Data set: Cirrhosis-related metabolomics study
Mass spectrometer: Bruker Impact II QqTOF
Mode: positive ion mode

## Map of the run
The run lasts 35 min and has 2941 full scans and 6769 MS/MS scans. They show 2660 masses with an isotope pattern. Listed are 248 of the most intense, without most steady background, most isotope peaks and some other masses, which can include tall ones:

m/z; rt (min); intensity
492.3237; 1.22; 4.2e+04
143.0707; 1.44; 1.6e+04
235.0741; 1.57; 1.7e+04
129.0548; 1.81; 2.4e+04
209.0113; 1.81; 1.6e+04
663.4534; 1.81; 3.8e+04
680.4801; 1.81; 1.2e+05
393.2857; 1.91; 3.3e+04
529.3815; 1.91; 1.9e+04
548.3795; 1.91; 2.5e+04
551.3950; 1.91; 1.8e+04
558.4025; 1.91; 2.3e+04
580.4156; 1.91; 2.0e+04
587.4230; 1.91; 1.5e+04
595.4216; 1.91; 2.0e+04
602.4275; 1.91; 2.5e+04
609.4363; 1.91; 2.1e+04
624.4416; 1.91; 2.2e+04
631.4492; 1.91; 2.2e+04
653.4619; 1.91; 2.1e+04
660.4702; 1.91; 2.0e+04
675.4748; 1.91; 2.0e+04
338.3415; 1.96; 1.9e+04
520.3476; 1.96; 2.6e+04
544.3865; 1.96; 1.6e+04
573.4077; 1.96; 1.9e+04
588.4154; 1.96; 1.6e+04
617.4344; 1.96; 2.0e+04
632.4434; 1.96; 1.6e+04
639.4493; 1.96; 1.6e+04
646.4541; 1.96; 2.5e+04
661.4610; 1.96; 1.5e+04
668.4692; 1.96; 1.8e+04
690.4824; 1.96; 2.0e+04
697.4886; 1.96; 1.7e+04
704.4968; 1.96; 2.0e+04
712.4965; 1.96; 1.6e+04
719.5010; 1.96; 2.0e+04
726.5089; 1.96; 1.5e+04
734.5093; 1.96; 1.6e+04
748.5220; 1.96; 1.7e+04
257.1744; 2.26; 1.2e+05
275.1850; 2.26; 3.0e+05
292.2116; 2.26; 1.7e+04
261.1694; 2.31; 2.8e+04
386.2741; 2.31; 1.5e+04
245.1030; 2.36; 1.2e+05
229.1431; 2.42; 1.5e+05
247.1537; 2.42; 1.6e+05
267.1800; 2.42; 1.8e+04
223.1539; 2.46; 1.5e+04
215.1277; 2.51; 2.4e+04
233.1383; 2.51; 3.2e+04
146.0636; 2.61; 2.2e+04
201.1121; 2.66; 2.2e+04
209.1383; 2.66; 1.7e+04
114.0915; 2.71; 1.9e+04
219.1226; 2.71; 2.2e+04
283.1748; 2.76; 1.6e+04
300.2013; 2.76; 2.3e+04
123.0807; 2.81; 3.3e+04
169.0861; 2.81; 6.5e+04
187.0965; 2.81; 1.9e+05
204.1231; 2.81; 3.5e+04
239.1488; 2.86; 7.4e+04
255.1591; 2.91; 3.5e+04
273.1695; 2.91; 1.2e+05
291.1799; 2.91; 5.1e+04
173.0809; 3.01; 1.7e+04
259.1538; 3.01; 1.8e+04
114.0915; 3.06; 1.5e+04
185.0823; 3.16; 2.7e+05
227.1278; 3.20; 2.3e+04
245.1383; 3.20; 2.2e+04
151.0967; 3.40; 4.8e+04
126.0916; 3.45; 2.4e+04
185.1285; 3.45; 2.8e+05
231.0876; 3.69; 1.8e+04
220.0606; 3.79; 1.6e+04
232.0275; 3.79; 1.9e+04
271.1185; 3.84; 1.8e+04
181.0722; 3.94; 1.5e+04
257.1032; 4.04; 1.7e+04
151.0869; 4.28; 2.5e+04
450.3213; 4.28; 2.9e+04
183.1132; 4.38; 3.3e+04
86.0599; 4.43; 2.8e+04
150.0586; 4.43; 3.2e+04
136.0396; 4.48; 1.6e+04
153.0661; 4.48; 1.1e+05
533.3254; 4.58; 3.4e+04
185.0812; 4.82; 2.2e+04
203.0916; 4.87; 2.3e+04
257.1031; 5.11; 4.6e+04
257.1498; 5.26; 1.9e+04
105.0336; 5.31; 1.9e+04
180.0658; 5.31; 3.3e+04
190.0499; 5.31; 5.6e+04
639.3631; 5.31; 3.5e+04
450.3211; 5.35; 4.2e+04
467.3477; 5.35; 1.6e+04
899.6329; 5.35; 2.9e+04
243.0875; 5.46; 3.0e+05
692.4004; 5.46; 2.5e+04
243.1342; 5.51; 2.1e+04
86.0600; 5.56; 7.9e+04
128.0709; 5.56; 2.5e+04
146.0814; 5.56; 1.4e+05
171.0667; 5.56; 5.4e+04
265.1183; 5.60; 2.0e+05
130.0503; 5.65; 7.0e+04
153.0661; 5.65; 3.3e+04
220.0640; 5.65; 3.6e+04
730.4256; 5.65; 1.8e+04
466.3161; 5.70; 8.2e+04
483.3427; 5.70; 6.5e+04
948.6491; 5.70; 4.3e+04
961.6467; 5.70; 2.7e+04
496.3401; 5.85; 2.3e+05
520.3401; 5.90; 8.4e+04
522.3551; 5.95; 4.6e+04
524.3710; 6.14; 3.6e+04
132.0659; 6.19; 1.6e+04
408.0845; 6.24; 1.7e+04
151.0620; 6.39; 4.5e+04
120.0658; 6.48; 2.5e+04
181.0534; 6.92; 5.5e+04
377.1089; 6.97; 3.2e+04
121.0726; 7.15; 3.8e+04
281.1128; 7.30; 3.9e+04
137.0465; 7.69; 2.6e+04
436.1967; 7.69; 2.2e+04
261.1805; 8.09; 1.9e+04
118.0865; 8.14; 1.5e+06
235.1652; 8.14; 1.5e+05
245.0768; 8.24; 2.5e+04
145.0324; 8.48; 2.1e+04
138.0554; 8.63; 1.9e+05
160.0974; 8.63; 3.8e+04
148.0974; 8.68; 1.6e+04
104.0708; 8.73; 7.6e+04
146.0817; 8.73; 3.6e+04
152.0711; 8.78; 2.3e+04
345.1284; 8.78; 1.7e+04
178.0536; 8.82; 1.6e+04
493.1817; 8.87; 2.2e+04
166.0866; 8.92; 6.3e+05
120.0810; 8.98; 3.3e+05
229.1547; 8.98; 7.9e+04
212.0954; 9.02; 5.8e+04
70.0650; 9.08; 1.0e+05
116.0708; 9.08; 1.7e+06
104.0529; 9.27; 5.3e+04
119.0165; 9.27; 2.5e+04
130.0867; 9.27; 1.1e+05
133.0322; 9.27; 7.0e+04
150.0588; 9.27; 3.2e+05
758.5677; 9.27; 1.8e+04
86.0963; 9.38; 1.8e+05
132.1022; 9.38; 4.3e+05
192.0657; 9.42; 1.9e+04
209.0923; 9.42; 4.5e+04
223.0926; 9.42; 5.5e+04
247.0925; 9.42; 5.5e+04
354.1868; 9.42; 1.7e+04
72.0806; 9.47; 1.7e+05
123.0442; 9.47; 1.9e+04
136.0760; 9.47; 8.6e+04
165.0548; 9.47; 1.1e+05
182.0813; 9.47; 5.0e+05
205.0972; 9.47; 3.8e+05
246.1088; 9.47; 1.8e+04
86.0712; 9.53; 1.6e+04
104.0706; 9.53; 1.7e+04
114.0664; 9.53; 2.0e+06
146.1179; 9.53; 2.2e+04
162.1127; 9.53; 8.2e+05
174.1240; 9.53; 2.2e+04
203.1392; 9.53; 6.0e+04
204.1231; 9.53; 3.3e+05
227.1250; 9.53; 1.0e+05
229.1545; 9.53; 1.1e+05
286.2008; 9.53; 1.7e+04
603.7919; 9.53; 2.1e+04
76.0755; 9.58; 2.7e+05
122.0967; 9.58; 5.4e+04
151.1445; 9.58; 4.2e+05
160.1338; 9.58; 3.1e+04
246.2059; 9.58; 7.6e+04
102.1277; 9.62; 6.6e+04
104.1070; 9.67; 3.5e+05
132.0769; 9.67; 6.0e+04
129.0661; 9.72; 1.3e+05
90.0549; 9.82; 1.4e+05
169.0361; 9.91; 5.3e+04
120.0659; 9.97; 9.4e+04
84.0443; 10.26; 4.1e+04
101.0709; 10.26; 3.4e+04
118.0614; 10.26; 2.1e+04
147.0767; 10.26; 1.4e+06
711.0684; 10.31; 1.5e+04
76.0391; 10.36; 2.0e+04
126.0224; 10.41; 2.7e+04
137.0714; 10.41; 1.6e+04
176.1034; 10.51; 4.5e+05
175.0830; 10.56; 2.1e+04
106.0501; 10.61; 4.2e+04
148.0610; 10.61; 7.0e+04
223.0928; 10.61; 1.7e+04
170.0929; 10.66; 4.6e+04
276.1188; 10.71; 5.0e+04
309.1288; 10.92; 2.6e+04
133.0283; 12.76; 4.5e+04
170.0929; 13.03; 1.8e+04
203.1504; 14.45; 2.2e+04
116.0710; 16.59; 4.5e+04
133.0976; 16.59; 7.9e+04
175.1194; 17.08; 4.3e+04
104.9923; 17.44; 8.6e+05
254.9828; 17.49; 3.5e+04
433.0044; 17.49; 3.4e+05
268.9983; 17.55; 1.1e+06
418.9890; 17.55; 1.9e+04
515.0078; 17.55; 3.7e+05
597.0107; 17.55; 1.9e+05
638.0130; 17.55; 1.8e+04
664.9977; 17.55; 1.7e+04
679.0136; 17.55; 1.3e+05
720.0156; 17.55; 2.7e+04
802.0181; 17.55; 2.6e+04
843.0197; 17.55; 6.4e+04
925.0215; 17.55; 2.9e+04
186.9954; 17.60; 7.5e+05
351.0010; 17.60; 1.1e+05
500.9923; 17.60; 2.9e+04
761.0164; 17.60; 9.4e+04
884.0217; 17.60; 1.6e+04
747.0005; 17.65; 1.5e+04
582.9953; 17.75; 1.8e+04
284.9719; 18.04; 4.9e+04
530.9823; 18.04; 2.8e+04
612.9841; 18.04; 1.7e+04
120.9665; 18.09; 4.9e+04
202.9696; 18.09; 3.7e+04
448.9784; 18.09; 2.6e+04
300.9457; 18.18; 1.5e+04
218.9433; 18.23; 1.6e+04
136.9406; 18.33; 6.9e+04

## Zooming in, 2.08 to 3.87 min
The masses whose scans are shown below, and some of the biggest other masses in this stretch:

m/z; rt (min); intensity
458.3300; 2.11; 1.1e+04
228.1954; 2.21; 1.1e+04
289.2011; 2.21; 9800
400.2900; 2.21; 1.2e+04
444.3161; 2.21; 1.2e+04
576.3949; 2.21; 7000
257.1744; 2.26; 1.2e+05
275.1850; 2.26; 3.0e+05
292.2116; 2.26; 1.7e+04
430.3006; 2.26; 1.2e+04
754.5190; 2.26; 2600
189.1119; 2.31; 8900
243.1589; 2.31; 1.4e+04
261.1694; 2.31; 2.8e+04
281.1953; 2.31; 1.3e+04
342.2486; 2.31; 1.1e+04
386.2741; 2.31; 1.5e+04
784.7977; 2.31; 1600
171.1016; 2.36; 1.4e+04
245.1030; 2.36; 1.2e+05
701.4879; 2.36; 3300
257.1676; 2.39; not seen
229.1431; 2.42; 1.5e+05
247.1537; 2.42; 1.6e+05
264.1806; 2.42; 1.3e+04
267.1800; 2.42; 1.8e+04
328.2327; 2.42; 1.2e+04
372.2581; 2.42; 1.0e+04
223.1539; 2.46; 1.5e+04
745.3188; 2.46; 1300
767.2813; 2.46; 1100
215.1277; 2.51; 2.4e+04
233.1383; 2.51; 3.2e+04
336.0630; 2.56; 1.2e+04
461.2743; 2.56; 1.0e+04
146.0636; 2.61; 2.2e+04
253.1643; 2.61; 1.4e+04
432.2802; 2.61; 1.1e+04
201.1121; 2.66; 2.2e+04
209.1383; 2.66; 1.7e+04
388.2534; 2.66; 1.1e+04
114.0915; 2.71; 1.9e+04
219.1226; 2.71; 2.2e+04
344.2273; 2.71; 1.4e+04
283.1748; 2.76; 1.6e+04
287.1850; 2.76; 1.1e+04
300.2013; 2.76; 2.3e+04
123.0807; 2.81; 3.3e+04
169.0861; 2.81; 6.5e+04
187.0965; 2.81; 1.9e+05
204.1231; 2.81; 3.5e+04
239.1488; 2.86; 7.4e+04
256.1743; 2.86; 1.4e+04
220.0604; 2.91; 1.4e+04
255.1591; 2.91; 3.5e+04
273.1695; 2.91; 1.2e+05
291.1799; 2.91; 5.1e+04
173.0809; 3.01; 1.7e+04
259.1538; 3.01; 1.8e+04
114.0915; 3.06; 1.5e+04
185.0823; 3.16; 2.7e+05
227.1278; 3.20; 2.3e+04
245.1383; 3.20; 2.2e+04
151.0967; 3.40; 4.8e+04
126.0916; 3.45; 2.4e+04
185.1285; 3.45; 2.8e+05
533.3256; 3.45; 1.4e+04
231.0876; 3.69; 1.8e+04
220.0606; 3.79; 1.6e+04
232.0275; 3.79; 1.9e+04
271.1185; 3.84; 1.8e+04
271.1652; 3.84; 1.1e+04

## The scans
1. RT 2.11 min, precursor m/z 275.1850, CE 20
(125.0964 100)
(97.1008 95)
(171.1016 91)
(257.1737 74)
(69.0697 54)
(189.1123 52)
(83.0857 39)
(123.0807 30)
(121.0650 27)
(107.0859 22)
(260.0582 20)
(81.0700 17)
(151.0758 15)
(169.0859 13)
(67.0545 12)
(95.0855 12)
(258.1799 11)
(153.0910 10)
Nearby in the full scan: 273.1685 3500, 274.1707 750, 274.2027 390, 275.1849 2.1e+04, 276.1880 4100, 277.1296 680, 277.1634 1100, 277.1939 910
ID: C14H27O5+; most likely C14H26O5 as [M+H]+. No structure assigned. Estimated probability 0.96. Class: Hydroxy acids and derivatives.
Peaks: m/z 67.0545 C5H7+; m/z 69.0697 C5H9+; m/z 81.0700 C6H9+; m/z 83.0857 C6H11+; m/z 95.0855 C7H11+; m/z 97.1008 C7H13+; m/z 107.0859 C8H11+; m/z 121.0650 C8H9O+; m/z 123.0807 C8H11O+; m/z 125.0964 C8H13O+; m/z 151.0758 C9H11O2+; m/z 171.1016 C9H15O3+; m/z 189.1123 C9H17O4+ (loss of C5H10O); m/z 257.1737 C14H25O4+ (loss of H2O)

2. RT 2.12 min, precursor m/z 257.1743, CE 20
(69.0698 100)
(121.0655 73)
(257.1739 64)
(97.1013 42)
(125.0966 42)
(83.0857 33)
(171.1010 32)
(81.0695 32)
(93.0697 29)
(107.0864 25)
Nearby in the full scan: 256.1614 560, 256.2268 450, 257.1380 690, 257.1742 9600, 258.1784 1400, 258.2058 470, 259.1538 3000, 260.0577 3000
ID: Elutes with scan 1, and the two masses fit one molecule, C14H26O5, as [M+H]+ there and [M+H-H2O]+ here. The ion is then C14H25O4+.
Peaks: m/z 69.0698 C5H9+; m/z 81.0695 C6H9+; m/z 83.0857 C6H11+; m/z 93.0697 C7H9+; m/z 97.1013 C7H13+; m/z 107.0864 C8H11+; m/z 121.0655 C8H9O+; m/z 125.0966 C8H13O+; m/z 171.1010 C9H15O3+ (loss of C5H10O); m/z 257.1739 precursor
Ranked candidates for C14H24O4 [M+H]+: 1,7-dioxacyclohexadecane-8,16-dione, O=C1CCCCCCCC(=O)OCCCCCO1, p=0.28; 3,3-dimethyl-1,5-dioxacyclotetradecane-6,14-dione, CC1(C)COC(=O)CCCCCCCC(=O)OC1, p=0.24; none of these, p=0.48

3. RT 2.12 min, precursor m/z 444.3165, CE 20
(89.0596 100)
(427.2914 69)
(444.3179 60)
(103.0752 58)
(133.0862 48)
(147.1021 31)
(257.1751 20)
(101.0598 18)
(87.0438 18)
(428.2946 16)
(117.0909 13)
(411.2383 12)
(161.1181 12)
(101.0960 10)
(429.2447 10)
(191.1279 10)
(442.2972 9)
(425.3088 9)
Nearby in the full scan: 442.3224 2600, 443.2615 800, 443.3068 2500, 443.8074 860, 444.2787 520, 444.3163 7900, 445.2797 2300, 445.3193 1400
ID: C20H46NO9+; most likely C20H42O9 as [M+NH4]+. No structure assigned. Estimated probability 0.88. Class: Organooxygen compounds.
Peaks: m/z 87.0438 C4H7O2+; m/z 89.0596 C4H9O2+; m/z 101.0598 C5H9O2+; m/z 101.0960 C6H13O+; m/z 103.0752 C5H11O2+; m/z 117.0909 C6H13O2+; m/z 133.0862 C6H13O3+; m/z 147.1021 C7H15O3+; m/z 161.1181 C8H17O3+; m/z 191.1279 C9H19O4+; m/z 427.2914 C20H43O9+ (loss of NH3); m/z 444.3179 precursor

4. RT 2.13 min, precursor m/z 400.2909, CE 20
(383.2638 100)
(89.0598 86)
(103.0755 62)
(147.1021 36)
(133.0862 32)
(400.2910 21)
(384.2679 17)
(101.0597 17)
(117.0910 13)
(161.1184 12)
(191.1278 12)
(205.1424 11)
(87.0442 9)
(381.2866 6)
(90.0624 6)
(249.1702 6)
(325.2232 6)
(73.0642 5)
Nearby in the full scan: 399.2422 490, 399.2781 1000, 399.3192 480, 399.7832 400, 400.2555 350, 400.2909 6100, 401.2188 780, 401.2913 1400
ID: C18H42NO8+; most likely C18H38O8 as [M+NH4]+. No structure assigned. Estimated probability 0.84.
Peaks: m/z 73.0642 C4H9O+; m/z 87.0442 C4H7O2+; m/z 89.0598 C4H9O2+; m/z 101.0597 C5H9O2+; m/z 103.0755 C5H11O2+; m/z 117.0910 C6H13O2+; m/z 133.0862 C6H13O3+; m/z 147.1021 C7H15O3+; m/z 161.1184 C8H17O3+; m/z 191.1278 C9H19O4+; m/z 205.1424 C10H21O4+; m/z 325.2232 C15H33O7+ (loss of C3H9NO); m/z 383.2638 C18H39O8+ (loss of NH3); m/z 400.2910 precursor

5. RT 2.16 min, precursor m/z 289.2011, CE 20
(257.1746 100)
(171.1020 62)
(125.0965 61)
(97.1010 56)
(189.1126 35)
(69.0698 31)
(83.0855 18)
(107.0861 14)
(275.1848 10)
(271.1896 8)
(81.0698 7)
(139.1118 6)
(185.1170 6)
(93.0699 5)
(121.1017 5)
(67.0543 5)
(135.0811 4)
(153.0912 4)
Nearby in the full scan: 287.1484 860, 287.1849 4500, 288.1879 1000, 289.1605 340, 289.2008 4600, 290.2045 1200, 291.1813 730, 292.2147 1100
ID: C15H29O5+; most likely C15H28O5 as [M+H]+. No structure assigned. Estimated probability 0.88.
Peaks: m/z 67.0543 C5H7+; m/z 69.0698 C5H9+; m/z 81.0698 C6H9+; m/z 83.0855 C6H11+; m/z 93.0699 C7H9+; m/z 97.1010 C7H13+; m/z 107.0861 C8H11+; m/z 121.1017 C9H13+; m/z 125.0965 C8H13O+; m/z 135.0811 C9H11O+; m/z 139.1118 C9H15O+; m/z 153.0912 C9H13O2+; m/z 171.1020 C9H15O3+; m/z 185.1170 C10H17O3+; m/z 189.1126 C9H17O4+; m/z 257.1746 C14H25O4+ (loss of CH4O); m/z 271.1896 C15H27O4+ (loss of H2O); m/z 275.1848 C14H27O5+ (loss of CH2)
Ranked candidates for C15H28O5 [M+H]+: neopentyl glycol sebacate, CC(C)(CO)COC(=O)CCCCCCCCC(=O)O, p=0.08; 9-(6-hydroxyhexoxy)-9-oxononanoic acid, O=C(O)CCCCCCCC(=O)OCCCCCCO, p=0.08; none of these, p=0.84

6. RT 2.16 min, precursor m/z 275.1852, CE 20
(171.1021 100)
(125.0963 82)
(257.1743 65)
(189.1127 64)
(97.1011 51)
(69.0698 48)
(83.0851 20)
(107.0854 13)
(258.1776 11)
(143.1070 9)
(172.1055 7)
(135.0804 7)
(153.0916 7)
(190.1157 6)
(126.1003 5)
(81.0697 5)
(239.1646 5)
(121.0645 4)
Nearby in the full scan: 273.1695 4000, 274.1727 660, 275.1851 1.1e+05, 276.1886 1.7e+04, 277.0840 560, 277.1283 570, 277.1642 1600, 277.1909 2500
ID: C14H27O5+; most likely C14H26O5 as [M+H]+. No structure assigned. Estimated probability 0.99.
Peaks: m/z 69.0698 C5H9+; m/z 81.0697 C6H9+; m/z 83.0851 C6H11+; m/z 97.1011 C7H13+; m/z 107.0854 C8H11+; m/z 121.0645 C8H9O+; m/z 125.0963 C8H13O+; m/z 135.0804 C9H11O+; m/z 143.1070 C8H15O2+; m/z 171.1021 C9H15O3+; m/z 189.1127 C9H17O4+ (loss of C5H10O); m/z 239.1646 C14H23O3+ (loss of 2 H2O); m/z 257.1743 C14H25O4+ (loss of H2O)

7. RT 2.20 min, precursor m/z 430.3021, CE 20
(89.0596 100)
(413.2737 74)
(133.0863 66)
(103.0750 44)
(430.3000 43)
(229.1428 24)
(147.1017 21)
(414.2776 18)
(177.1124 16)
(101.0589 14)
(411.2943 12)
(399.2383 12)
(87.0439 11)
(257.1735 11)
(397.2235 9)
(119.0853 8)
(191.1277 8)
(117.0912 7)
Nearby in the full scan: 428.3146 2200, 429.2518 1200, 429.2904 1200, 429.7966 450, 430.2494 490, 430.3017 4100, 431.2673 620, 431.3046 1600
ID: C19H44NO9+; most likely C19H40O9 as [M+NH4]+. No structure assigned. Estimated probability 0.88.
Peaks: m/z 87.0439 C4H7O2+; m/z 89.0596 C4H9O2+; m/z 101.0589 C5H9O2+; m/z 103.0750 C5H11O2+; m/z 117.0912 C6H13O2+; m/z 119.0853 C9H11+; m/z 133.0863 C6H13O3+; m/z 147.1017 C7H15O3+; m/z 177.1124 C8H17O4+; m/z 191.1277 C9H19O4+; m/z 229.1428 C12H21O4+; m/z 413.2737 C19H41O9+ (loss of NH3); m/z 430.3000 precursor

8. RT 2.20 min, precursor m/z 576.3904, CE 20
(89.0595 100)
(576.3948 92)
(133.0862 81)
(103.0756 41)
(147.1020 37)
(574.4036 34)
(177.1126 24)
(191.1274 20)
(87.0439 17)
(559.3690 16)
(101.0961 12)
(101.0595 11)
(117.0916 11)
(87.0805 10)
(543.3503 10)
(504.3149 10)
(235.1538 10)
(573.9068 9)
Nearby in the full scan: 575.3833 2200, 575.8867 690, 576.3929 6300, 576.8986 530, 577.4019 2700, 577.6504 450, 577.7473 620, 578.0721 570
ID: C26H58NO12+; most likely C26H54O12 as [M+NH4]+. No structure assigned. Estimated probability 0.94.
Peaks: m/z 87.0439 C4H7O2+; m/z 87.0805 C5H11O+; m/z 89.0595 C4H9O2+; m/z 101.0595 C5H9O2+; m/z 101.0961 C6H13O+; m/z 103.0756 C5H11O2+; m/z 117.0916 C6H13O2+; m/z 133.0862 C6H13O3+; m/z 147.1020 C7H15O3+; m/z 177.1126 C8H17O4+; m/z 191.1274 C9H19O4+; m/z 235.1538 C11H23O5+; m/z 559.3690 C26H55O12+ (loss of NH3); m/z 576.3948 precursor
Ranked candidates for C26H54O12 [M+NH4]+: CCCCOCCOCCOCCOCCOCCOCCOCCOCCOCCOCCOCCO, p=0.07; CC(COCCOCCOCCOCCO)OCC(C)OCC(C)OCC(C)OCCOCCOCCO (in silico), p=0.03; none of these, p=0.90

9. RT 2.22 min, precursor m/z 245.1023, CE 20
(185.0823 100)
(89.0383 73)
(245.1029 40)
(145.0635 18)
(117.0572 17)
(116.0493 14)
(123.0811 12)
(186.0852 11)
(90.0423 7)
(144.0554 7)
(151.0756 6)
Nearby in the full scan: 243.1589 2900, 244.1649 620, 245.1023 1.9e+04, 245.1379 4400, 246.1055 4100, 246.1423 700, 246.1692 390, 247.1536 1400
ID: Likely methyl (2E)-2-(phthalazin-1-ylhydrazinylidene)propanoate, COC(=O)C(C)=NNc1nncc2ccccc12 (C12H12N4O2, [M+H]+). Estimated probability 0.75.
Peaks: m/z 89.0383 C7H5+; m/z 116.0493 C8H6N+; m/z 123.0811 C8H11O+; m/z 144.0554 C8H6N3+ (piece *Nc1nncc2ccccc12); m/z 151.0756 C9H11O2+ (loss of C3H2N4); m/z 185.0823 C10H9N4+ (piece *C(C)=NNc1nncc2ccccc12); m/z 245.1029 precursor
Ranked candidates for C12H12N4O2 [M+H]+: methyl (2E)-2-(phthalazin-1-ylhydrazinylidene)propanoate, COC(=O)C(C)=NNc1nncc2ccccc12, p=0.75; none of these, p=0.25

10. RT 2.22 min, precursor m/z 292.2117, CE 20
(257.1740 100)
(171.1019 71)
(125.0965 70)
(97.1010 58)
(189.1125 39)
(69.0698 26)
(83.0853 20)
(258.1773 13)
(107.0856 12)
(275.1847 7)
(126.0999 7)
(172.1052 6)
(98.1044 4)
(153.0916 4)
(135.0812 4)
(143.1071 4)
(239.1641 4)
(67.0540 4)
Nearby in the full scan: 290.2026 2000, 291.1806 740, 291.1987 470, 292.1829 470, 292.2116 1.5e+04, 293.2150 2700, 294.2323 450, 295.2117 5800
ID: Comes out with scan 1, and together they fit one molecule, C14H26O5, as [M+H]+ there and [M+NH4]+ here. [M+NH4]+ of C14H26O5; best candidate, uncertain: neopentyl glycol azelate, CC(C)(CO)COC(=O)CCCCCCCC(=O)O. Estimated probability 0.54.
Peaks: m/z 67.0540 C5H7+; m/z 69.0698 C5H9+; m/z 83.0853 C6H11+; m/z 97.1010 C7H13+; m/z 107.0856 C8H11+; m/z 125.0965 C8H13O+; m/z 135.0812 C9H11O+; m/z 143.1071 C8H15O2+; m/z 153.0916 C9H13O2+; m/z 189.1125 C9H17O4+; m/z 239.1641 C14H23O3+ (loss of 2 H2O + NH3); m/z 257.1740 C14H25O4+ (loss of H2O + NH3); m/z 275.1847 C14H27O5+ (loss of NH3)
Ranked candidates for C14H26O5 [M+NH4]+: neopentyl glycol azelate, CC(C)(CO)COC(=O)CCCCCCCC(=O)O, p=0.54; 9-(5-hydroxypentoxy)-9-oxononanoic acid, O=C(O)CCCCCCCC(=O)OCCCCCO, p=0.04; none of these, p=0.42

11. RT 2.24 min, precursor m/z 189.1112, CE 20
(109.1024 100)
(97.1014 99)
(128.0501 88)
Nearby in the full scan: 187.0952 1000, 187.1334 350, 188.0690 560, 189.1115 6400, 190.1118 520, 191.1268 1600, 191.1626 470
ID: Elutes with scan 10, which has this ion among its fragments, so it may be a piece broken off in the ion source. Going by this scan only: Tentative composition C9H17O4+. Another ion of the same compound would help confirm this. Estimated probability 0.85.
Peaks: m/z 97.1014 C7H13+ (loss of C2H4O4); m/z 109.1024 C8H13+ (loss of CH4O4)

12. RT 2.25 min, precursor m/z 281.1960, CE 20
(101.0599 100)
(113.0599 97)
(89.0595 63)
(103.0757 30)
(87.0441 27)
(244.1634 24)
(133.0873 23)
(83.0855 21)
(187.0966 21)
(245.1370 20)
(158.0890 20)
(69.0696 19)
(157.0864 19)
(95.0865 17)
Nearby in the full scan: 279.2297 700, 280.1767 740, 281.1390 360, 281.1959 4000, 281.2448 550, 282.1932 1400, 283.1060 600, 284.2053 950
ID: Ion formula C13H29O6+; adduct and structure open. Another ion of the same compound would help confirm this. Estimated probability 0.97.
Peaks: m/z 69.0696 C5H9+; m/z 83.0855 C6H11+; m/z 87.0441 C4H7O2+; m/z 89.0595 C4H9O2+; m/z 95.0865 C7H11+; m/z 101.0599 C5H9O2+; m/z 103.0757 C5H11O2+; m/z 113.0599 C6H9O2+; m/z 133.0873 C6H13O3+

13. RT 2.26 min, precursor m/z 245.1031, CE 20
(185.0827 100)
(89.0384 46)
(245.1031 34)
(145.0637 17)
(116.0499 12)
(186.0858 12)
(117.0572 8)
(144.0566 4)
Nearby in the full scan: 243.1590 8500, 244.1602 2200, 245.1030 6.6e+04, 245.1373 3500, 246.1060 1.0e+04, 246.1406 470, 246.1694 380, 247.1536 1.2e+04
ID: Likely methyl (2E)-2-(phthalazin-1-ylhydrazinylidene)propanoate, COC(=O)C(C)=NNc1nncc2ccccc12 (C12H12N4O2, [M+H]+). Estimated probability 0.76.
Peaks: m/z 89.0384 C7H5+; m/z 116.0499 C8H6N+; m/z 144.0566 C8H6N3+ (piece *Nc1nncc2ccccc12); m/z 185.0827 C10H9N4+ (piece *C(C)=NNc1nncc2ccccc12); m/z 245.1031 precursor
Ranked candidates for C12H12N4O2 [M+H]+: methyl (2E)-2-(phthalazin-1-ylhydrazinylidene)propanoate, COC(=O)C(C)=NNc1nncc2ccccc12, p=0.76; none of these, p=0.24

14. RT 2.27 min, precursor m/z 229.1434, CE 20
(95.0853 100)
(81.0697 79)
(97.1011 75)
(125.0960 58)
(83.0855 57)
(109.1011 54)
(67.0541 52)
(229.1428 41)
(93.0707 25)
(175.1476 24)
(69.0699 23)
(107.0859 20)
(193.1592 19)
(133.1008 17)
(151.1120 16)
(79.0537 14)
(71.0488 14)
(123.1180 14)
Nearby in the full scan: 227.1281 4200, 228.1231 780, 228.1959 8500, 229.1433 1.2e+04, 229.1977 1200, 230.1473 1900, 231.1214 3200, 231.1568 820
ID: Ion formula C12H21O4+; adduct and structure open. Estimated probability 0.99.
Peaks: m/z 67.0541 C5H7+; m/z 69.0699 C5H9+; m/z 71.0488 C4H7O+; m/z 79.0537 C6H7+; m/z 81.0697 C6H9+; m/z 83.0855 C6H11+; m/z 93.0707 C7H9+; m/z 95.0853 C7H11+; m/z 97.1011 C7H13+; m/z 107.0859 C8H11+; m/z 109.1011 C8H13+; m/z 123.1180 C9H15+; m/z 125.0960 C8H13O+; m/z 133.1008 C10H13+; m/z 151.1120 C10H15O+ (loss of C2H6O3); m/z 229.1428 precursor
Ranked candidates for C12H20O4 [M+H]+: 1,5-dioxacyclotetradecane-6,14-dione, O=C1CCCCCCCC(=O)OCCCO1, p=0.06; 2-methyl-1,4-dioxacyclotridecane-5,13-dione, CC1COC(=O)CCCCCCCC(=O)O1, p=0.04; 9-oxo-9-prop-2-enoxynonanoic acid, C=CCOC(=O)CCCCCCCC(=O)O (in silico), p=0.04; none of these, p=0.86

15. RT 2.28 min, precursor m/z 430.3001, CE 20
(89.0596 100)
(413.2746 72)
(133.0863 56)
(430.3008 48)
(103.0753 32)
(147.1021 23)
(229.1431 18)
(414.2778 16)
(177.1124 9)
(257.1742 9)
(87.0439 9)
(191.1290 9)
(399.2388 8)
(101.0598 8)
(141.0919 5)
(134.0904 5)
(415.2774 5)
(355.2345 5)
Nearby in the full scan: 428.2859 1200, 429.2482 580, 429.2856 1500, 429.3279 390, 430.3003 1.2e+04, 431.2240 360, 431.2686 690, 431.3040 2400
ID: C19H44NO9+; most likely C19H40O9 as [M+NH4]+. No structure assigned. Estimated probability 0.88. Class: Organooxygen compounds.
Peaks: m/z 87.0439 C4H7O2+; m/z 89.0596 C4H9O2+; m/z 101.0598 C5H9O2+; m/z 103.0753 C5H11O2+; m/z 133.0863 C6H13O3+; m/z 141.0919 C8H13O2+; m/z 147.1021 C7H15O3+; m/z 177.1124 C8H17O4+; m/z 191.1290 C9H19O4+; m/z 229.1431 C12H21O4+; m/z 355.2345 C16H35O8+ (loss of C3H9NO); m/z 413.2746 C19H41O9+ (loss of NH3); m/z 430.3008 precursor

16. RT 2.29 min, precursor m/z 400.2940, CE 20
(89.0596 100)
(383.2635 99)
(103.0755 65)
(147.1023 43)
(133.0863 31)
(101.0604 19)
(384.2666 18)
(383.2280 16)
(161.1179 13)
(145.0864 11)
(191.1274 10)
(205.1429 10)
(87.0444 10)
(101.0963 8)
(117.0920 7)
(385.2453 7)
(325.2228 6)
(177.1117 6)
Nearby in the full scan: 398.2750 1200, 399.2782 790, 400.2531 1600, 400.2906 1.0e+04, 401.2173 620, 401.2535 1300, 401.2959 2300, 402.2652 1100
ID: C18H42NO8+; most likely C18H38O8 as [M+NH4]+. No structure assigned. Estimated probability 0.83. Class: Organooxygen compounds.
Peaks: m/z 87.0444 C4H7O2+; m/z 89.0596 C4H9O2+; m/z 101.0604 C5H9O2+; m/z 101.0963 C6H13O+; m/z 103.0755 C5H11O2+; m/z 117.0920 C6H13O2+; m/z 133.0863 C6H13O3+; m/z 145.0864 C7H13O3+; m/z 147.1023 C7H15O3+; m/z 161.1179 C8H17O3+; m/z 177.1117 C8H17O4+; m/z 191.1274 C9H19O4+; m/z 205.1429 C10H21O4+; m/z 325.2228 C15H33O7+ (loss of C3H9NO); m/z 383.2635 C18H39O8+ (loss of NH3)

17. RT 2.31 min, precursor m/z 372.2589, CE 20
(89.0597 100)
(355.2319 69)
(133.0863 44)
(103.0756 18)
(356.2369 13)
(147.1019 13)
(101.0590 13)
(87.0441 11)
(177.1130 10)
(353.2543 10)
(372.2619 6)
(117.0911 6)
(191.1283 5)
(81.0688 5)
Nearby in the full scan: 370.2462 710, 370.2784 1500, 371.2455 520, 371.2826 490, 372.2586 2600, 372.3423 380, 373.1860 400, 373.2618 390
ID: C16H38NO8+; most likely C16H34O8 as [M+NH4]+. No structure assigned. Estimated probability 0.98. Class: Organooxygen compounds.
Peaks: m/z 81.0688 C6H9+; m/z 87.0441 C4H7O2+; m/z 89.0597 C4H9O2+; m/z 101.0590 C5H9O2+; m/z 103.0756 C5H11O2+; m/z 117.0911 C6H13O2+; m/z 133.0863 C6H13O3+; m/z 147.1019 C7H15O3+; m/z 177.1130 C8H17O4+; m/z 191.1283 C9H19O4+; m/z 355.2319 C16H35O8+ (loss of NH3); m/z 372.2619 precursor

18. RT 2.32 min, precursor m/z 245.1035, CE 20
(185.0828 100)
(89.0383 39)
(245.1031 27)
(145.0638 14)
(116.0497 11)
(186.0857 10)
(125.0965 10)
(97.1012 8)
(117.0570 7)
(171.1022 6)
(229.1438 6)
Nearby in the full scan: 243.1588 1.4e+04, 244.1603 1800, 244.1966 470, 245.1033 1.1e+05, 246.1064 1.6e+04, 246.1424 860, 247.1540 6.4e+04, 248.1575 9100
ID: Likely methyl (2E)-2-(phthalazin-1-ylhydrazinylidene)propanoate, COC(=O)C(C)=NNc1nncc2ccccc12 (C12H12N4O2, [M+H]+). Estimated probability 0.75.
Peaks: m/z 89.0383 C7H5+; m/z 116.0497 C8H6N+; m/z 185.0828 C10H9N4+ (piece *C(C)=NNc1nncc2ccccc12); m/z 245.1031 precursor
Ranked candidates for C12H12N4O2 [M+H]+: methyl (2E)-2-(phthalazin-1-ylhydrazinylidene)propanoate, COC(=O)C(C)=NNc1nncc2ccccc12, p=0.75; none of these, p=0.25

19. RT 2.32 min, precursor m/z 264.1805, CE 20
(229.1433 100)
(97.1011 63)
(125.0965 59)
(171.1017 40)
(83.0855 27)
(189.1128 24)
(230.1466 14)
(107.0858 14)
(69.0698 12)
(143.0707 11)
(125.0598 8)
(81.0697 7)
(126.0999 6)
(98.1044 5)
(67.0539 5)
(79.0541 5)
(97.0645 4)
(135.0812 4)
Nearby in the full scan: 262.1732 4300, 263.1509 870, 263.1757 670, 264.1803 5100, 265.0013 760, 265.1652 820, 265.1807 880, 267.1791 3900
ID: Tentatively 9-(3-hydroxypropoxy)-9-oxononanoic acid, O=C(O)CCCCCCCC(=O)OCCCO or a related isomer (C12H22O5, [M+NH4]+). Estimated probability 0.52.
Peaks: m/z 67.0539 C5H7+; m/z 69.0698 C5H9+; m/z 79.0541 C6H7+; m/z 81.0697 C6H9+; m/z 83.0855 C6H11+; m/z 97.0645 C6H9O+; m/z 97.1011 C7H13+; m/z 107.0858 C8H11+; m/z 125.0598 C7H9O2+; m/z 125.0965 C8H13O+; m/z 135.0812 C9H11O+; m/z 143.0707 C7H11O3+; m/z 171.1017 C9H15O3+; m/z 189.1128 C9H17O4+ (loss of C3H9NO); m/z 229.1433 C12H21O4+ (loss of H2O + NH3)
Ranked candidates for C12H22O5 [M+NH4]+: 9-(3-hydroxypropoxy)-9-oxononanoic acid, O=C(O)CCCCCCCC(=O)OCCCO, p=0.31; 9-(2-hydroxypropoxy)-9-oxononanoic acid, CC(O)COC(=O)CCCCCCCC(=O)O, p=0.19; none of these, p=0.50

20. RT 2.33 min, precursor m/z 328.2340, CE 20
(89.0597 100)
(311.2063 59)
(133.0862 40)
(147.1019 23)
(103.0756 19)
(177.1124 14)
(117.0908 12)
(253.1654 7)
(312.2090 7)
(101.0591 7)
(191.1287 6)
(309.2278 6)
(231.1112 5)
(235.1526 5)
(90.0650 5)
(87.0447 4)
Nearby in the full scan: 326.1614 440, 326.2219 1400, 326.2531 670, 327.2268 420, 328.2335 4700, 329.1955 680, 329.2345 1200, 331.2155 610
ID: C14H34NO7+; most likely C14H30O7 as [M+NH4]+. No structure assigned. Estimated probability 0.97.
Peaks: m/z 87.0447 C4H7O2+; m/z 89.0597 C4H9O2+; m/z 101.0591 C5H9O2+; m/z 103.0756 C5H11O2+; m/z 117.0908 C6H13O2+; m/z 133.0862 C6H13O3+; m/z 147.1019 C7H15O3+; m/z 177.1124 C8H17O4+; m/z 235.1526 C11H23O5+; m/z 253.1654 C11H25O6+ (loss of C3H9NO); m/z 311.2063 C14H31O7+ (loss of NH3)
Ranked candidates for C14H30O7 [M+NH4]+: OCCCOCCOCCOCCOCCOCCCO, p=0.10; OCCCOCCCOCCOCCOCCOCCO (in silico), p=0.05; CC(O)COC(C)COCCOCCOCCOCCO (in silico), p=0.04; none of these, p=0.81

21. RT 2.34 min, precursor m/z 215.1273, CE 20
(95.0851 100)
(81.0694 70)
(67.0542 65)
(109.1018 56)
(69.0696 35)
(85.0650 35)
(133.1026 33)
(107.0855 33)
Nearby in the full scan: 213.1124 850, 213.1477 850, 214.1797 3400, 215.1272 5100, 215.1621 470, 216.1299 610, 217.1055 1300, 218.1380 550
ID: C11H19O4+; most likely C11H18O4 as [M+H]+. No structure assigned. A better scan would help confirm this. Estimated probability 0.89.
Peaks: m/z 67.0542 C5H7+; m/z 69.0696 C5H9+; m/z 81.0694 C6H9+; m/z 85.0650 C5H9O+; m/z 95.0851 C7H11+; m/z 107.0855 C8H11+; m/z 109.1018 C8H13+; m/z 133.1026 C10H13+

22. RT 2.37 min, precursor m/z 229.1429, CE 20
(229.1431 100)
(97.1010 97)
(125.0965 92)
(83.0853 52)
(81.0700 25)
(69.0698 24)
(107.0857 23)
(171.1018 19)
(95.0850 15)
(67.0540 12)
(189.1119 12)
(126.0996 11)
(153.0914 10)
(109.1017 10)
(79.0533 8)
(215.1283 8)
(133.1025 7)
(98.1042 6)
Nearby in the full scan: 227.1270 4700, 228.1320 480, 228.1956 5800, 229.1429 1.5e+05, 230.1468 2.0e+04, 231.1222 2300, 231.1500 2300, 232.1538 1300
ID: Elutes with scan 19, and the two masses fit one molecule, C12H22O5, as [M+NH4]+ there and [M+H-H2O]+ here. The ion is then C12H21O4+.
Peaks: m/z 67.0540 C5H7+; m/z 69.0698 C5H9+; m/z 79.0533 C6H7+; m/z 81.0700 C6H9+; m/z 83.0853 C6H11+; m/z 95.0850 C7H11+; m/z 97.1010 C7H13+; m/z 107.0857 C8H11+; m/z 109.1017 C8H13+; m/z 125.0965 C8H13O+; m/z 133.1025 C10H13+; m/z 153.0914 C9H13O2+ (loss of C3H8O2); m/z 171.1018 C9H15O3+ (loss of C3H6O); m/z 189.1119 C9H17O4+ (loss of C3H4); m/z 215.1283 C11H19O4+ (loss of CH2); m/z 229.1431 precursor

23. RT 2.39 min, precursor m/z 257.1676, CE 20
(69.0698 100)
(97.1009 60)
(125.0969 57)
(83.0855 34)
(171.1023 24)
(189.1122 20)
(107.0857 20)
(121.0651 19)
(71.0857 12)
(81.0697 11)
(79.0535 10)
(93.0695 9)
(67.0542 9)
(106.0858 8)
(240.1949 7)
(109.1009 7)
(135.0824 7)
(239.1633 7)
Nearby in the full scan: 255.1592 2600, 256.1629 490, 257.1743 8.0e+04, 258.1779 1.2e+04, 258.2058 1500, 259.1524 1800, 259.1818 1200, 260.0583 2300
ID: By mass alone: 106.0858 C4H12NO2+, 97.1009 C7H13+, 83.0855 C6H11+, 71.0857 C5H11+, 69.0698 C5H9+. Formula candidates: C13H25N2OS+ 0.20.

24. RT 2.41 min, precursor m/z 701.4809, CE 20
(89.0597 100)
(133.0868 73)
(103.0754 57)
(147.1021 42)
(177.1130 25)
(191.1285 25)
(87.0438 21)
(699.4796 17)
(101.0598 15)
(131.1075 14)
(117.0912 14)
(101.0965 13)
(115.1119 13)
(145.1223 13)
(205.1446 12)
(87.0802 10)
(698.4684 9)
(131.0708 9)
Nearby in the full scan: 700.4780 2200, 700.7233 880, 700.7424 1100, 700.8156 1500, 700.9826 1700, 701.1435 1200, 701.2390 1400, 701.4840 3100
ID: By mass alone: 89.0597 C4H9O2+, 87.0438 C4H7O2+. Often a marker: 89.0597 (polyethylene glycol unit); isomers are possible. Formula candidates: C38H69O11+ 0.22. The spectrum may be mixed.

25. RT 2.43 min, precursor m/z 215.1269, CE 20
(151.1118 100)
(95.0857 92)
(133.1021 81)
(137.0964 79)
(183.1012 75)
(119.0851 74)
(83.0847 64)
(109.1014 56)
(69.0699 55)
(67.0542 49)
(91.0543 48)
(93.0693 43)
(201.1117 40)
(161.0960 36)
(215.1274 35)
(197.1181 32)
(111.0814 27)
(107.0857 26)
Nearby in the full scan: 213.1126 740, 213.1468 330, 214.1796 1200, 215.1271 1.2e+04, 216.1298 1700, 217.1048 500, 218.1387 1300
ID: Ion formula C11H19O4+; adduct and structure open. Estimated probability 1.00.
Peaks: m/z 67.0542 C5H7+; m/z 69.0699 C5H9+; m/z 83.0847 C6H11+; m/z 91.0543 C7H7+; m/z 93.0693 C7H9+; m/z 95.0857 C7H11+; m/z 107.0857 C8H11+; m/z 109.1014 C8H13+; m/z 111.0814 C7H11O+; m/z 119.0851 C9H11+; m/z 133.1021 C10H13+; m/z 137.0964 C9H13O+ (loss of C2H6O3); m/z 151.1118 C10H15O+ (loss of CH2O2 + H2O); m/z 161.0960 C11H13O+ (loss of 3 H2O); m/z 183.1012 C10H15O3+ (loss of CH4O); m/z 197.1181 C11H17O3+ (loss of H2O); m/z 201.1117 C10H17O4+ (loss of CH2); m/z 215.1274 precursor

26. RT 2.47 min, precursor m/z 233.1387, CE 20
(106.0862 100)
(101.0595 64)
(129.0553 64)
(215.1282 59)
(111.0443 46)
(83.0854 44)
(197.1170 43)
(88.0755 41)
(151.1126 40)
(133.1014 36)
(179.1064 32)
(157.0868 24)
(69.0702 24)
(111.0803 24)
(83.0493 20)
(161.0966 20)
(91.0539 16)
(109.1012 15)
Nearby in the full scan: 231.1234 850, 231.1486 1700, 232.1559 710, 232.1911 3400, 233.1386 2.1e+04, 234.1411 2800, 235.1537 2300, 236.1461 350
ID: Neutral losses: H2O to 215.1282, 2 H2O to 197.1170, 3 H2O to 179.1064. By mass alone: 88.0755 C4H10NO+, 83.0854 C6H11+, 69.0702 C5H9+.

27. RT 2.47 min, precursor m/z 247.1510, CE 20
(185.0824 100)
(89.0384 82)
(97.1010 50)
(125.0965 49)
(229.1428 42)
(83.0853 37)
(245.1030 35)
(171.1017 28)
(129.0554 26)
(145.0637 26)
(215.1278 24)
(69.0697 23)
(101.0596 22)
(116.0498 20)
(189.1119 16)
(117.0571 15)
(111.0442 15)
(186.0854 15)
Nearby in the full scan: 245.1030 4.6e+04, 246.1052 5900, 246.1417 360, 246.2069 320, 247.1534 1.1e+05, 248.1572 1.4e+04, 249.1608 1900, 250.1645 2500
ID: Elutes with scan 19, and the two masses fit one molecule, C12H22O5, as [M+NH4]+ there and [M+H]+ here. [M+H]+ of C12H22O5; best candidate, uncertain: 9-(3-hydroxypropoxy)-9-oxononanoic acid, O=C(O)CCCCCCCC(=O)OCCCO. Estimated probability 0.62.
Peaks: m/z 69.0697 C5H9+; m/z 83.0853 C6H11+; m/z 89.0384 C7H5+; m/z 97.1010 C7H13+; m/z 101.0596 C5H9O2+; m/z 111.0442 C6H7O2+; m/z 125.0965 C8H13O+; m/z 129.0554 C6H9O3+; m/z 145.0637 C10H9O+; m/z 171.1017 C9H15O3+ (loss of C3H8O2); m/z 185.0824 C9H13O4+; m/z 189.1119 C9H17O4+ (loss of C3H6O); m/z 215.1278 C11H19O4+ (loss of CH4O); m/z 229.1428 C12H21O4+ (loss of H2O)
Ranked candidates for C12H22O5 [M+H]+: 9-(3-hydroxypropoxy)-9-oxononanoic acid, O=C(O)CCCCCCCC(=O)OCCCO, p=0.62; none of these, p=0.38

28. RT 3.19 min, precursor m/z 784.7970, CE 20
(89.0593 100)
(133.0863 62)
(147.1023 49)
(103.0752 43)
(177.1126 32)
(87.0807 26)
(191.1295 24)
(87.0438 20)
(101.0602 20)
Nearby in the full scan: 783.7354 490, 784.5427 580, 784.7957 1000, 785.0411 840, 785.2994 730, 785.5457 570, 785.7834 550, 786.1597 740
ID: By mass alone: 89.0593 C4H9O2+, 87.0438 C4H7O2+. Often a marker: 89.0593 (polyethylene glycol unit); isomers are possible. The spectrum may be mixed.

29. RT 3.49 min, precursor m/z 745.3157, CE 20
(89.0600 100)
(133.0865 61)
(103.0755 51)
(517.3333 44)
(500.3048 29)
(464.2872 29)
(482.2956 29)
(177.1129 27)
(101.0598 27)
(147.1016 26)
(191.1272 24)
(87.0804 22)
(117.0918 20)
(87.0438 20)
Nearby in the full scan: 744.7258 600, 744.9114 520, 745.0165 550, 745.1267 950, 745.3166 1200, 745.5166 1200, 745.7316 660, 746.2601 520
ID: By mass alone: 89.0600 C4H9O2+, 87.0438 C4H7O2+. Often a marker: 89.0600 (polyethylene glycol unit); isomers are possible. The spectrum may be mixed.

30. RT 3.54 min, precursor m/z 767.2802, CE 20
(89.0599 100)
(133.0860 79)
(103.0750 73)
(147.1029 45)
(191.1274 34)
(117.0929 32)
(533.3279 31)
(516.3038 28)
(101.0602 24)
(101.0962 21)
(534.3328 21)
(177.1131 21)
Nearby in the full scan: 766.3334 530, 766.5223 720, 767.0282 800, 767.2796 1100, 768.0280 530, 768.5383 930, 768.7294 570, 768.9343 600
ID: By mass alone: 117.0929 C6H13O2+, 89.0599 C4H9O2+. Often a marker: 89.0599 (polyethylene glycol unit); isomers are possible. The spectrum may be mixed.

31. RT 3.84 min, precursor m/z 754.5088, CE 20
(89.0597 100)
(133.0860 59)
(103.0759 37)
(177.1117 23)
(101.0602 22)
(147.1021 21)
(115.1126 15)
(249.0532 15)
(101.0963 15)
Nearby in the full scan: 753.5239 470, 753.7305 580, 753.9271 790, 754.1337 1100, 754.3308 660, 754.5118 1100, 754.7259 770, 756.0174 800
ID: By mass alone: 89.0597 C4H9O2+. Often a marker: 89.0597 (polyethylene glycol unit); isomers are possible. Formula candidates: C41H72NO11+ 0.16. The spectrum may be mixed.

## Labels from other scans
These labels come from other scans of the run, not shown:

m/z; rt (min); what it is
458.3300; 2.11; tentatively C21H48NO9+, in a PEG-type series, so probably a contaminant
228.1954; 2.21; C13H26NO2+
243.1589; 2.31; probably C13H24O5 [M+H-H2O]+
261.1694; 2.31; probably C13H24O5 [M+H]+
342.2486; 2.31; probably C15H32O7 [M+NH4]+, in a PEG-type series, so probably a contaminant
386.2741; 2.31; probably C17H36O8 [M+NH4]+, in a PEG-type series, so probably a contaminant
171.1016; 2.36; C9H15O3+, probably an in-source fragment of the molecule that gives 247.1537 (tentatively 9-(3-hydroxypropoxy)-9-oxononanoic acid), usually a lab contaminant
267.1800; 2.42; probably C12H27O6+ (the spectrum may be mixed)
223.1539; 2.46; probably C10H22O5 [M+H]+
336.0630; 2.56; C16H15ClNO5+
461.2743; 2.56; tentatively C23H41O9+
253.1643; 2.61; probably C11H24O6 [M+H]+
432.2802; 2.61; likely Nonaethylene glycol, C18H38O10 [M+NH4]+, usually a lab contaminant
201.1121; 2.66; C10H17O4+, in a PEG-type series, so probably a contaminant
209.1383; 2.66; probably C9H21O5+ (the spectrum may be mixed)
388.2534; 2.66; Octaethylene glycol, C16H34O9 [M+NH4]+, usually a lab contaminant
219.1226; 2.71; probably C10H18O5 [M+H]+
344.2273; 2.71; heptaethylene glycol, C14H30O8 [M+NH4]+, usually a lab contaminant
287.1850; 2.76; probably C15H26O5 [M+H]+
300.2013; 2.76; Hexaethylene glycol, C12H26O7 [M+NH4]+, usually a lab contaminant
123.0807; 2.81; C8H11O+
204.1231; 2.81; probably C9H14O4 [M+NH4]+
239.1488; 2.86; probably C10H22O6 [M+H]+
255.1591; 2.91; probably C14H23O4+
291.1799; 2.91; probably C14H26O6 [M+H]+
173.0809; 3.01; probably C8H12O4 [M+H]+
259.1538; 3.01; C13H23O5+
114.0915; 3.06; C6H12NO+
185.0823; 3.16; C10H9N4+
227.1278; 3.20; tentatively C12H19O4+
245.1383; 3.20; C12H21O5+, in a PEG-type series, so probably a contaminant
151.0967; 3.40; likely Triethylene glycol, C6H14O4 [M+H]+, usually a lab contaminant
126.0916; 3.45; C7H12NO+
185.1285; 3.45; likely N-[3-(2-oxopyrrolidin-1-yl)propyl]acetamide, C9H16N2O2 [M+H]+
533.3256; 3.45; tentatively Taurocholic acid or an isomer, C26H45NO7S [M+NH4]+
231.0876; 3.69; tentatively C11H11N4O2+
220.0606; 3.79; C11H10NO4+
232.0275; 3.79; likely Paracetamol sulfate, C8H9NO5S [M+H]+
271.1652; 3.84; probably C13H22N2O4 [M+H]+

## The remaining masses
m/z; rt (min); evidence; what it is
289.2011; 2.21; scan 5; probably C15H28O5 [M+H]+
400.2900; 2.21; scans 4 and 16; probably C18H38O8 [M+NH4]+, in a PEG-type series, so probably a contaminant
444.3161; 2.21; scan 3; probably C20H42O9 [M+NH4]+, in a PEG-type series, so probably a contaminant
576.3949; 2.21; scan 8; probably C26H54O12 [M+NH4]+, in a PEG-type series, so probably a contaminant
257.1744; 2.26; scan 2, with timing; probably [M+H-H2O]+ of the molecule that gives 292.2116 (tentatively neopentyl glycol azelate), usually a lab contaminant
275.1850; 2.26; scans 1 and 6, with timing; probably [M+H]+ of the molecule that gives 292.2116 (tentatively neopentyl glycol azelate), usually a lab contaminant
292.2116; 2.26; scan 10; tentatively neopentyl glycol azelate, C14H26O5 [M+NH4]+, usually a lab contaminant
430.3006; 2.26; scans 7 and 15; probably C19H40O9 [M+NH4]+, in a PEG-type series, so probably a contaminant
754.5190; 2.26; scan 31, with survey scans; probably an isotope peak of 753.8508
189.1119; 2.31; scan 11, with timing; C9H17O4+, probably an in-source fragment of the molecule that gives 292.2116 (tentatively neopentyl glycol azelate), usually a lab contaminant
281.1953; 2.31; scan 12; probably C13H29O6+
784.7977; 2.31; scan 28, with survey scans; probably an isotope peak of 784.2987
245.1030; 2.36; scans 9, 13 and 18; likely methyl (2E)-2-(phthalazin-1-ylhydrazinylidene)propanoate, C12H12N4O2 [M+H]+
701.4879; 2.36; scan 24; unlabelled
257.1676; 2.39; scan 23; unlabelled
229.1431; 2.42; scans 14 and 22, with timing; probably [M+H-H2O]+ of the molecule that gives 247.1537 (tentatively 9-(3-hydroxypropoxy)-9-oxononanoic acid), usually a lab contaminant
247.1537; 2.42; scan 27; tentatively 9-(3-hydroxypropoxy)-9-oxononanoic acid, C12H22O5 [M+H]+, usually a lab contaminant
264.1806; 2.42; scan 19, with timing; probably [M+NH4]+ of the molecule that gives 247.1537 (tentatively 9-(3-hydroxypropoxy)-9-oxononanoic acid), usually a lab contaminant
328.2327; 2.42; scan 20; probably C14H30O7 [M+NH4]+, in a PEG-type series, so probably a contaminant
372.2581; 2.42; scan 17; probably C16H34O8 [M+NH4]+, in a PEG-type series, so probably a contaminant
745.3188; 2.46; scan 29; unlabelled
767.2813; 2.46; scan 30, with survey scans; probably an isotope peak of 766.2858
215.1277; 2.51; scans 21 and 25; probably C11H18O4 [M+H]+
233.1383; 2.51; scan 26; unlabelled
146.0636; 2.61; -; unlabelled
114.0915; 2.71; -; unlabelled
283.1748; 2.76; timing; probably [M+H]+ of the molecule that gives 300.2013 (Hexaethylene glycol), usually a lab contaminant
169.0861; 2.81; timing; probably [M+H-H2O]+ of the molecule that gives 204.1231 (C9H14O4)
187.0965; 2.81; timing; probably [M+H]+ of the molecule that gives 204.1231 (C9H14O4)
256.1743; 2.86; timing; probably [M+NH4]+ of the molecule that gives 239.1488 (C10H22O6)
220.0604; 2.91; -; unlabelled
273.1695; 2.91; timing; probably [M+H-H2O]+ of the molecule that gives 291.1799 (C14H26O6)
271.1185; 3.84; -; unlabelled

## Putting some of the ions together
- At 2.26 min, 4 masses probably come from one molecule, tentatively neopentyl glycol azelate (C14H26O5), usually a lab contaminant: 292.2116 [M+NH4]+, 275.1850 [M+H]+, 257.1744 [M+H-H2O]+ and 189.1119 fragment.
- At 2.42 min, 4 masses probably come from one molecule, tentatively 9-(3-hydroxypropoxy)-9-oxononanoic acid (C12H22O5), usually a lab contaminant: 247.1537 [M+H]+, 264.1806 [M+NH4]+, 229.1431 [M+H-H2O]+ and 171.1016 fragment.
- At 2.76 min, 2 masses probably come from one molecule, Hexaethylene glycol (C12H26O7), usually a lab contaminant: 300.2013 [M+NH4]+ and 283.1748 [M+H]+.
- At 2.81 min, 3 masses probably come from one molecule, C9H14O4: 204.1231 [M+NH4]+, 187.0965 [M+H]+ and 169.0861 [M+H-H2O]+.
- At 2.86 min, 2 masses probably come from one molecule, C10H22O6: 239.1488 [M+H]+ and 256.1743 [M+NH4]+.
- At 2.91 min, 2 masses probably come from one molecule, C14H26O6: 291.1799 [M+H]+ and 273.1695 [M+H-H2O]+.